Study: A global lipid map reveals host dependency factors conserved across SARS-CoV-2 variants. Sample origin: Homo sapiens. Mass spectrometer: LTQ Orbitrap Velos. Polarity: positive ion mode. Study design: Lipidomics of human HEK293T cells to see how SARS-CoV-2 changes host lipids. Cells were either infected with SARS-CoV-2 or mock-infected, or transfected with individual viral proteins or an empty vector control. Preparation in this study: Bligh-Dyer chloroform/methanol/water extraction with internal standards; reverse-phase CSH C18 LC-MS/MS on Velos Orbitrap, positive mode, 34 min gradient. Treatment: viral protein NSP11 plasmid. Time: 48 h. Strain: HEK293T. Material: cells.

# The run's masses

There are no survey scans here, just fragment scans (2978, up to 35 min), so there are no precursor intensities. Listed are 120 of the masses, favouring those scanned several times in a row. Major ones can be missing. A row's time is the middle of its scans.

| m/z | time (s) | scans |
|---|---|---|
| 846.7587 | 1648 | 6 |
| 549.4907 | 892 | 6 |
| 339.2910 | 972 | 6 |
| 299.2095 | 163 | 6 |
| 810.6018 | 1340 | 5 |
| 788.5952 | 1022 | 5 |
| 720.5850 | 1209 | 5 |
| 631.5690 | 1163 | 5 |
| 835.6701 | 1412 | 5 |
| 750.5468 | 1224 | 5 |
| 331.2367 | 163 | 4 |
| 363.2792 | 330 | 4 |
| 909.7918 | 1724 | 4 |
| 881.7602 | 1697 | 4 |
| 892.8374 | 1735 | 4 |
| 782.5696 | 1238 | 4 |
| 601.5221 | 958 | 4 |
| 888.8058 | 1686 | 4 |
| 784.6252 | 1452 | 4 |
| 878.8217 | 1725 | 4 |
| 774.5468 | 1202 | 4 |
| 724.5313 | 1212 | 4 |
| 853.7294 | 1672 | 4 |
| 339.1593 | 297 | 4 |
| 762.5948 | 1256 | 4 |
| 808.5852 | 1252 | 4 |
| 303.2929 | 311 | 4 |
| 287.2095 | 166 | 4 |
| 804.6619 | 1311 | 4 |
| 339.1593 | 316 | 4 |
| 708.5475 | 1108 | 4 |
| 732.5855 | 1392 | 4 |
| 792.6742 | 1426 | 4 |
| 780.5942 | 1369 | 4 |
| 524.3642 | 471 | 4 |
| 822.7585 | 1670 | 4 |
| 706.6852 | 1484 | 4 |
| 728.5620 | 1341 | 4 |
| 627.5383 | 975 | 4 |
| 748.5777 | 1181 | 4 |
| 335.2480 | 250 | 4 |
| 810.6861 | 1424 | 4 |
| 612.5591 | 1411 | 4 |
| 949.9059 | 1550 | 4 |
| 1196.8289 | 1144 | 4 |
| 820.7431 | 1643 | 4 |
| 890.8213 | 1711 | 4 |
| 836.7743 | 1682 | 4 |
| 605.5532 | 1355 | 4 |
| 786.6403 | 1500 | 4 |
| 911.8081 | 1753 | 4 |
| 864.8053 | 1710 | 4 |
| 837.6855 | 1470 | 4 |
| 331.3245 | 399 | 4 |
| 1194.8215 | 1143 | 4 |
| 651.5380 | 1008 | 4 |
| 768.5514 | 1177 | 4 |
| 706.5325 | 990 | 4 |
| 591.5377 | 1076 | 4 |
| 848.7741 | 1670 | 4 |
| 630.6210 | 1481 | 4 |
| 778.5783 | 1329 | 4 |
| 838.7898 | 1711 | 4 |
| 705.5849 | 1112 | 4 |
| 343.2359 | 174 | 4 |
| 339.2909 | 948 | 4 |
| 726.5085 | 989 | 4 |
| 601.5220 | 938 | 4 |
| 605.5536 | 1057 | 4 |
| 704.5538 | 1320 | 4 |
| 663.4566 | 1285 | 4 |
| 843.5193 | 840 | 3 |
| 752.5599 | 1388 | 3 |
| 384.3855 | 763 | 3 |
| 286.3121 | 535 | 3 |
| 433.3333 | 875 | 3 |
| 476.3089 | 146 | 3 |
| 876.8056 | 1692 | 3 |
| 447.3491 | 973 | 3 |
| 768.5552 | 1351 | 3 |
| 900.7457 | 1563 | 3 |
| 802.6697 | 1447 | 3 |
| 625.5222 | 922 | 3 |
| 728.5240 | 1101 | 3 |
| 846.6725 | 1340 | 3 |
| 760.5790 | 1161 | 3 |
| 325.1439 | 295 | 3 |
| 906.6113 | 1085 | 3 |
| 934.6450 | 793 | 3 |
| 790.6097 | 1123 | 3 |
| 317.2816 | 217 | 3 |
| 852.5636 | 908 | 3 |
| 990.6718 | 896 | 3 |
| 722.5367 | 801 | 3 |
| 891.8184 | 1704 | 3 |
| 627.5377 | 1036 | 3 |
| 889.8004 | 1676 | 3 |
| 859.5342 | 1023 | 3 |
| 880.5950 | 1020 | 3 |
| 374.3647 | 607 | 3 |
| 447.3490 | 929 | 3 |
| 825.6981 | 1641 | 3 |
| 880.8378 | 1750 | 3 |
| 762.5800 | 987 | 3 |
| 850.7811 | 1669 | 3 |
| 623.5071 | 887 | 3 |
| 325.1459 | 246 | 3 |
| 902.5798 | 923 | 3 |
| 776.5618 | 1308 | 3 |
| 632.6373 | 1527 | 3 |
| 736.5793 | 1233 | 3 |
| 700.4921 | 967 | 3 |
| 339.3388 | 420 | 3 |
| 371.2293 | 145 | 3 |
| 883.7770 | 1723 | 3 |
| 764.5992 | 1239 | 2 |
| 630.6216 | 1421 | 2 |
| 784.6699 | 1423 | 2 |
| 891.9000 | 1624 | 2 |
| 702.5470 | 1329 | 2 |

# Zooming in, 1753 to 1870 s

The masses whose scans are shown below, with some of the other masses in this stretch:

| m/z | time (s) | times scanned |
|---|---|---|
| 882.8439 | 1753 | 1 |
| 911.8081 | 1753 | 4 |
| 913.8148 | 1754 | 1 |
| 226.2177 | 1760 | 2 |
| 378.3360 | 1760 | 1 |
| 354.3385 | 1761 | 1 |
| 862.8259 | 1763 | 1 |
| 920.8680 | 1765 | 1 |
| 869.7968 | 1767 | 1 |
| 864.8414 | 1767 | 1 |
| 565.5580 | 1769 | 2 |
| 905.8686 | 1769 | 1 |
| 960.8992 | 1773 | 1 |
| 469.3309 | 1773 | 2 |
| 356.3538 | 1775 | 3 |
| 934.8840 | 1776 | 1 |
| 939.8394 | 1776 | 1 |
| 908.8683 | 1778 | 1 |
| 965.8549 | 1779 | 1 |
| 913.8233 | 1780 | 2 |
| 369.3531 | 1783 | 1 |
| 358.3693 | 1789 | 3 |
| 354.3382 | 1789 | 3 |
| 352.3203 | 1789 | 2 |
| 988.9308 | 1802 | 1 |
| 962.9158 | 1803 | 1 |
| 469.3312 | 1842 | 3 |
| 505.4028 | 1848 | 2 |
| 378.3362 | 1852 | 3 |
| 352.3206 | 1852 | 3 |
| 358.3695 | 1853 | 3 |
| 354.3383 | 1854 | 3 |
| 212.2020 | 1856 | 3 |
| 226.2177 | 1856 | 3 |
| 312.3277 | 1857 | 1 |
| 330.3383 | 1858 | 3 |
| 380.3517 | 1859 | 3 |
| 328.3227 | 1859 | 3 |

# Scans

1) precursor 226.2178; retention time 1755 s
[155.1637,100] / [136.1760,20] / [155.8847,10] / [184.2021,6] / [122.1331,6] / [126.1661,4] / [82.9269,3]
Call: Ion formula probably C14H28NO+. This scan alone may not settle the call. Some main peaks are unassigned, so the spectrum may be mixed.

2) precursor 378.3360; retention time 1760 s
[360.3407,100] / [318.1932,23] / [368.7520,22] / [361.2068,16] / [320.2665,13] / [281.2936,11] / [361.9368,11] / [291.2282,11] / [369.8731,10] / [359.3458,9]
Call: Composition C22H45NNaO2+; not identified further. Another ion of the same compound would help confirm this. Some main peaks are unassigned, so the spectrum may be mixed.

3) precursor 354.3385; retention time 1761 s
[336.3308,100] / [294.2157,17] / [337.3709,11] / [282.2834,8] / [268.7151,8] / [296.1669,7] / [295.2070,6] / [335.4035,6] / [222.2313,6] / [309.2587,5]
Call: Ion formula probably C22H44NO2+.

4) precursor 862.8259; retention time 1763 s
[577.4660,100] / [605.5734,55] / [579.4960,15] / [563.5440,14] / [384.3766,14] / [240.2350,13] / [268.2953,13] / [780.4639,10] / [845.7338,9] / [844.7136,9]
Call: Ion formula probably C55H108NO5+. This scan alone may not settle the call.

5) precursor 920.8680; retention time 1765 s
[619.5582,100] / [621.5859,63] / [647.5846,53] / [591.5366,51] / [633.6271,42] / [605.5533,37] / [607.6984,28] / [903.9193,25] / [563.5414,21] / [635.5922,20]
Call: Assigned ions: 621.5859 C40H77O4+, 605.5533 C39H73O4+, 591.5366 C38H71O4+. Composition C58H114NO6+; not identified further. Confidence 1.00.

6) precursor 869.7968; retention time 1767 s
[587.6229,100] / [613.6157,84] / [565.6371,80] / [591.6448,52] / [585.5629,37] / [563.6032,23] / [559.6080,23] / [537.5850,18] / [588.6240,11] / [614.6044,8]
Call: Ion formula probably C55H106NaO5+. Another ion of the same compound would help confirm this.

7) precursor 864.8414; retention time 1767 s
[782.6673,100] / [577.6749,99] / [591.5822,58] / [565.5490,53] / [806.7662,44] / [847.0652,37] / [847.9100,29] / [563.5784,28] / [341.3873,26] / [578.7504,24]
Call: Assigned product ions: 806.7662 C51H100NO5+, 563.5784 C38H75O2+. Ion formula probably C55H110NO5+.

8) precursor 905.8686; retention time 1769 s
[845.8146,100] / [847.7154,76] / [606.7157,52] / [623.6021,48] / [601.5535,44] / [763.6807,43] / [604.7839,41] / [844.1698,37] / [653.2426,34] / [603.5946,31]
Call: Ion formula probably C57H113N2O5+.

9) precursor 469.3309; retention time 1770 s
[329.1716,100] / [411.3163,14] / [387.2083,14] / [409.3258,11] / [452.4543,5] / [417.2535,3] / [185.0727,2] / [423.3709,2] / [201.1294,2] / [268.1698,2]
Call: Ion formula probably C28H46NaO4+.

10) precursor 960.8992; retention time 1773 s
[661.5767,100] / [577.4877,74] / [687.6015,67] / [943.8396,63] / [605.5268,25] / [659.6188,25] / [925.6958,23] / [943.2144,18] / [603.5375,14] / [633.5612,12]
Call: Composition C61H118NO6+; not identified further.

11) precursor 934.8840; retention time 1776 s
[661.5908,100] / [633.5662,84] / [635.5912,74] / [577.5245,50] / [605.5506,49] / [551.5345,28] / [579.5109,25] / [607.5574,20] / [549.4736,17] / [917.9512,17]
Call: Composition C59H116NO6+; not identified further.

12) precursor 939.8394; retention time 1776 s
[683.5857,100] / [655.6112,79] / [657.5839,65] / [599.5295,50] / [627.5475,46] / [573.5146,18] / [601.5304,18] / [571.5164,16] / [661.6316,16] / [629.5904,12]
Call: Ion formula probably C59H112NaO6+. This scan alone may not settle the call.

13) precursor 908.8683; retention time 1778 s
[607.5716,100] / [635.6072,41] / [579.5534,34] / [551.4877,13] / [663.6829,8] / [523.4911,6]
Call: triacylglycerol; TG 54:0; C57H110O6; [M+NH4]+. Sum composition; the individual chains are not resolved.

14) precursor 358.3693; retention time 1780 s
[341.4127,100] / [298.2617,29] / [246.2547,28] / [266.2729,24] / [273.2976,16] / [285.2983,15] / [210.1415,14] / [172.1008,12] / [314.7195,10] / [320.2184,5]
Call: Composition C22H48NO2+; not identified further. This scan alone may not settle the call. Some main peaks are unassigned, so the spectrum may be mixed.

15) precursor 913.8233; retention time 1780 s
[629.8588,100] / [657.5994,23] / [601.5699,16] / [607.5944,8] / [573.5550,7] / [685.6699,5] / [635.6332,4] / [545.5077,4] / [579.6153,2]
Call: Comes out with scan 13, and together they fit one molecule, C57H110O6, as [M+NH4]+ there and [M+Na]+ here. So this ion is probably C57H110NaO6+.

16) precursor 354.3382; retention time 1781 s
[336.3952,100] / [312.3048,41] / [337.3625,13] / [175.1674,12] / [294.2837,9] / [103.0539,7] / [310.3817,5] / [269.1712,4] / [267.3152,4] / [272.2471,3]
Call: Ion formula probably C22H44NO2+. This scan alone may not settle the call. Some main peaks are unassigned, so the spectrum may be mixed.

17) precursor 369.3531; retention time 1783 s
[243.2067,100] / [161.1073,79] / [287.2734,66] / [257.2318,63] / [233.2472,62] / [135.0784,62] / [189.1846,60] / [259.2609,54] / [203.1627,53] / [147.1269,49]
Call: Composition C27H45+; not identified further. This scan alone may not settle the call. Some main peaks are unassigned, so the spectrum may be mixed.

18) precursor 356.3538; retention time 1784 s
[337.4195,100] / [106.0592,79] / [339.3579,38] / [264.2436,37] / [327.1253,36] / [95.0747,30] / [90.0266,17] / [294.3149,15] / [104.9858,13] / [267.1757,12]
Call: Composition C22H46NO2+; not identified further. Some main peaks are unassigned, so the spectrum may be mixed.

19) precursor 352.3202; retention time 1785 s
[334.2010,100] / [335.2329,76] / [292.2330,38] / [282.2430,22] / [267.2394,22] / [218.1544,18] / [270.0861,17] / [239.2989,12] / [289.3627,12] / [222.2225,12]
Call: Ion formula probably C20H43NNaO2+. Another ion of the same compound would help confirm this. Some main peaks are unassigned, so the spectrum may be mixed.

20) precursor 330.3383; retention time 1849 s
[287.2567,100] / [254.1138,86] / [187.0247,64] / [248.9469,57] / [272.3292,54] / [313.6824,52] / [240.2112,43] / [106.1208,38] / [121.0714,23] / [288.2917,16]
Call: Mass differences fit C3H6 to 288.2917. Ion formula probably C20H44NO2+. Some main peaks are unassigned, so the spectrum may be mixed.

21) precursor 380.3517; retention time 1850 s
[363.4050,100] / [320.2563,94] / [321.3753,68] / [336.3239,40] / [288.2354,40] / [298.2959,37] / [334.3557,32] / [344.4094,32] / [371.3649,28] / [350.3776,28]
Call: Ion formula probably C22H47NNaO2+. Another ion of the same compound would help confirm this. Some main peaks are unassigned, so the spectrum may be mixed.

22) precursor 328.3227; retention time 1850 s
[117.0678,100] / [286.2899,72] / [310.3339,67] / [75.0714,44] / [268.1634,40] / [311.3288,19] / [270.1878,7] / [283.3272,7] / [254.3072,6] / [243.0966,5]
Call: Ion formula probably C20H42NO2+. Some main peaks are unassigned, so the spectrum may be mixed.

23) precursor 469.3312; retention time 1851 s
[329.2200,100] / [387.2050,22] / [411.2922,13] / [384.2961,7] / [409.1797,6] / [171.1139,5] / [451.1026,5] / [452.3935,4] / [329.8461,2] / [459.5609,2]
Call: Ion formula probably C28H46NaO4+. This scan alone may not settle the call. Some main peaks are unassigned, so the spectrum may be mixed.

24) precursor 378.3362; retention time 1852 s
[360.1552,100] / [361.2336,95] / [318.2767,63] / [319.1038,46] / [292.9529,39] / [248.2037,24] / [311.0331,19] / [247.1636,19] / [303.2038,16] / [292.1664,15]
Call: Composition C22H45NNaO2+; not identified further. Another ion of the same compound would help confirm this. Some main peaks are unassigned, so the spectrum may be mixed.

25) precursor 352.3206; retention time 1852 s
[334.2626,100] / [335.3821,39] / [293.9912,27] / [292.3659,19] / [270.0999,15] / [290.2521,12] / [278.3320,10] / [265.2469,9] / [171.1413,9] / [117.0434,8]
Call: Composition C20H43NNaO2+; not identified further. Another ion of the same compound would help confirm this. Some main peaks are unassigned, so the spectrum may be mixed.

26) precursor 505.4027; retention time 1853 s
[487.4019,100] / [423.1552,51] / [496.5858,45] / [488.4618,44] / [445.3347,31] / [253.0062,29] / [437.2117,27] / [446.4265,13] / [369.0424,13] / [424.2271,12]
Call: Ion formula probably C30H53N2O4+. This scan alone may not settle the call. Some main peaks are unassigned, so the spectrum may be mixed.

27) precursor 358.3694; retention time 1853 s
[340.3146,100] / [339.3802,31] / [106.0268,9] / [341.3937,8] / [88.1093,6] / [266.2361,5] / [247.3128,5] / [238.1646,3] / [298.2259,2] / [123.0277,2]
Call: Composition C22H48NO2+; not identified further. This scan alone may not settle the call.

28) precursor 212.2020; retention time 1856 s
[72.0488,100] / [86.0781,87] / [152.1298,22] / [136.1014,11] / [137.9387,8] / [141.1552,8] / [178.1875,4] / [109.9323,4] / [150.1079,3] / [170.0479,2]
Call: Ion formula probably C13H26NO+. Some main peaks are unassigned, so the spectrum may be mixed.

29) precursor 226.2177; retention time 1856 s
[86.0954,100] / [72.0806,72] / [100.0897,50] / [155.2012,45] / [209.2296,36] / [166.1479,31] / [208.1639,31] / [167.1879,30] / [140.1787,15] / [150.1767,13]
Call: Ion formula probably C14H28NO+. This scan alone may not settle the call.

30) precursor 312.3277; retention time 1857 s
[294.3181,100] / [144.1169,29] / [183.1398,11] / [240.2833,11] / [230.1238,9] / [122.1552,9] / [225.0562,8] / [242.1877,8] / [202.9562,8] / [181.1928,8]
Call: Mass differences fit H2O to 294.3181. Likely formula C20H41NO ([M+H]+, ion C20H42NO+). Confidence 0.81.

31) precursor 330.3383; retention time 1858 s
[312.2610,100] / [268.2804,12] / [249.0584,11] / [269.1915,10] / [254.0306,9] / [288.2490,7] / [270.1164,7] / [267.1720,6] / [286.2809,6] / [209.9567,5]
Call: Ion formula probably C20H44NO2+. Some main peaks are unassigned, so the spectrum may be mixed.

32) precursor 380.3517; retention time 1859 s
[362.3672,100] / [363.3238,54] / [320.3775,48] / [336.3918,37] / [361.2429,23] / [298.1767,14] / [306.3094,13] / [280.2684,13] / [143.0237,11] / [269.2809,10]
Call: Composition C22H47NNaO2+; not identified further. Another ion of the same compound would help confirm this.

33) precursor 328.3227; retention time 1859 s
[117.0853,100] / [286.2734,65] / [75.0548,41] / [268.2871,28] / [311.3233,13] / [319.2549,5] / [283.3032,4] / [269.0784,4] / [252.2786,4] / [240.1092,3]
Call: Ion formula probably C20H42NO2+. Some main peaks are unassigned, so the spectrum may be mixed.

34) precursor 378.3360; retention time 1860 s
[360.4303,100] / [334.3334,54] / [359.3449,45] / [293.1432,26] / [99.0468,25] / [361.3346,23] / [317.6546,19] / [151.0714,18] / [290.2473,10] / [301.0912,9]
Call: Composition C22H45NNaO2+; not identified further. Another ion of the same compound would help confirm this. Some main peaks are unassigned, so the spectrum may be mixed.

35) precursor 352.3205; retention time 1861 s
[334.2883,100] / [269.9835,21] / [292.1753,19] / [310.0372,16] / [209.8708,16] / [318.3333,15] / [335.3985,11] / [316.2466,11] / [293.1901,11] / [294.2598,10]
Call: Ion formula probably C20H43NNaO2+. Another ion of the same compound would help confirm this. Some main peaks are unassigned, so the spectrum may be mixed.

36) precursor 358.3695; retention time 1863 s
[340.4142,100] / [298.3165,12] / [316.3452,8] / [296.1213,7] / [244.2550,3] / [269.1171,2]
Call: Ion formula probably C22H48NO2+. Some main peaks are unassigned, so the spectrum may be mixed.

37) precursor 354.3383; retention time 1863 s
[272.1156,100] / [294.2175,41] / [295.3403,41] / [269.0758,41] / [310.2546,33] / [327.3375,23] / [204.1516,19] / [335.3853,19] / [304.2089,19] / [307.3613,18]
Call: Ion formula probably C22H44NO2+. Some main peaks are unassigned, so the spectrum may be mixed.

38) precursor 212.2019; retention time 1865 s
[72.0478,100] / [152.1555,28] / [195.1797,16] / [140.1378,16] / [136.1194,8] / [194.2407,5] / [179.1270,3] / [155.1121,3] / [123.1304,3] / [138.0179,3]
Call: Composition C13H26NO+; not identified further. Some main peaks are unassigned, so the spectrum may be mixed.

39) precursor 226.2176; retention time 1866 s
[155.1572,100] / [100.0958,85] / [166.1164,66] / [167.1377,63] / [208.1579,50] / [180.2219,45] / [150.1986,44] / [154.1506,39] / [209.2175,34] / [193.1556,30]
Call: Ion formula probably C14H28NO+. This scan alone may not settle the call. Some main peaks are unassigned, so the spectrum may be mixed.

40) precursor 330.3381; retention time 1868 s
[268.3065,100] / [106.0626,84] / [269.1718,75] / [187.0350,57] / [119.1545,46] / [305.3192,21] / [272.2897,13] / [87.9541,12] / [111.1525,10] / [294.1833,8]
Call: Ion formula probably C20H44NO2+. Some main peaks are unassigned, so the spectrum may be mixed.

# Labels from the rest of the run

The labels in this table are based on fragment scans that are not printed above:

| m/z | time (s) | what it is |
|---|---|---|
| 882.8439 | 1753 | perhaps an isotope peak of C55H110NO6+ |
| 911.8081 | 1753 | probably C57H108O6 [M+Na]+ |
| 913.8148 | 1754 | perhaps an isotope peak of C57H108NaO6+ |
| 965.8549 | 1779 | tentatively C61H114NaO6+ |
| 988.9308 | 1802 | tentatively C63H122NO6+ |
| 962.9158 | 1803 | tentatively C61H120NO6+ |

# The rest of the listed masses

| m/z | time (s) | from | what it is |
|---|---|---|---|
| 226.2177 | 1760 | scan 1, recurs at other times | tentatively C14H28NO+ (the spectrum may be mixed) (perhaps background, or a peak's tail) |
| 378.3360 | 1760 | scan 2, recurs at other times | probably C22H45NNaO2+ (the spectrum may be mixed) (perhaps background, or a peak's tail) |
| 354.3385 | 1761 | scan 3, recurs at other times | tentatively C22H44NO2+ (perhaps background, or a peak's tail) |
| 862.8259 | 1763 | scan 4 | tentatively C55H108NO5+ |
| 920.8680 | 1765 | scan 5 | C58H114NO6+ |
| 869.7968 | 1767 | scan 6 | tentatively C55H106NaO5+ |
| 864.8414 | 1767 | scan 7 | tentatively C55H110NO5+ |
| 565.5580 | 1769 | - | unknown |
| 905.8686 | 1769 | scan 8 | tentatively C57H113N2O5+ |
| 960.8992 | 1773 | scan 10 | probably C61H118NO6+ |
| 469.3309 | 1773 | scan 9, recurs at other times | tentatively C28H46NaO4+ (perhaps background, or a peak's tail) |
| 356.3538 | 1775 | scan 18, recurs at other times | probably C22H46NO2+ (the spectrum may be mixed) (perhaps background, or a peak's tail) |
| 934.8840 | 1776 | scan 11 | probably C59H116NO6+ |
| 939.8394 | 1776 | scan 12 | tentatively C59H112NaO6+ |
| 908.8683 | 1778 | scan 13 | TG 54:0, C57H110O6 [M+NH4]+ |
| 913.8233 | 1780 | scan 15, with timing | probably [M+Na]+ of the molecule that gives 908.8683 (TG 54:0) |
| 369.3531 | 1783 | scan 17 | probably C27H45+ (the spectrum may be mixed) |
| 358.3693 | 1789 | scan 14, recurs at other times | probably C22H48NO2+ (the spectrum may be mixed) (perhaps background, or a peak's tail) |
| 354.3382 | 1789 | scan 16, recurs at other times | tentatively C22H44NO2+ (the spectrum may be mixed) (perhaps background, or a peak's tail) |
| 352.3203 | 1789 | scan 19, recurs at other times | tentatively C20H43NNaO2+ (the spectrum may be mixed) (perhaps background, or a peak's tail) |
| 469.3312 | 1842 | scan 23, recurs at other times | tentatively C28H46NaO4+ (the spectrum may be mixed) (perhaps background, or a peak's tail) |
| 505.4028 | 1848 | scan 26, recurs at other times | tentatively C30H53N2O4+ (the spectrum may be mixed) (perhaps background, or a peak's tail) |
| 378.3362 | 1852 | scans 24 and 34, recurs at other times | probably C22H45NNaO2+ (the spectrum may be mixed) (perhaps background, or a peak's tail) |
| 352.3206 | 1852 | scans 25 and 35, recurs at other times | probably C20H43NNaO2+ (the spectrum may be mixed) (perhaps background, or a peak's tail) |
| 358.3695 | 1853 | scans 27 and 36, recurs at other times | probably C22H48NO2+ (perhaps background, or a peak's tail) |
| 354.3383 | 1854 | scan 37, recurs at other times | tentatively C22H44NO2+ (the spectrum may be mixed) (perhaps background, or a peak's tail) |
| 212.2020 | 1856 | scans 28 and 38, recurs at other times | tentatively C13H26NO+ (the spectrum may be mixed) (perhaps background, or a peak's tail) |
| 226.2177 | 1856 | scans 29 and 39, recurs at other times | tentatively C14H28NO+ (perhaps background, or a peak's tail) |
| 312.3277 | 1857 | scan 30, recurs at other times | probably C20H41NO [M+H]+ (perhaps background, or a peak's tail) |
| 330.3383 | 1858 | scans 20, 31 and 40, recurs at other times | tentatively C20H44NO2+ (the spectrum may be mixed) (perhaps background, or a peak's tail) |
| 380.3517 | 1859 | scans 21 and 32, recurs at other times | tentatively C22H47NNaO2+ (the spectrum may be mixed) (perhaps background, or a peak's tail) |
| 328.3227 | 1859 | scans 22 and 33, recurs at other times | tentatively C20H42NO2+ (the spectrum may be mixed) (perhaps background, or a peak's tail) |

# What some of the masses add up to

- At 1778 s, 2 masses probably come from one molecule, TG 54:0 (C57H110O6): 908.8683 [M+NH4]+ and 913.8233 [M+Na]+.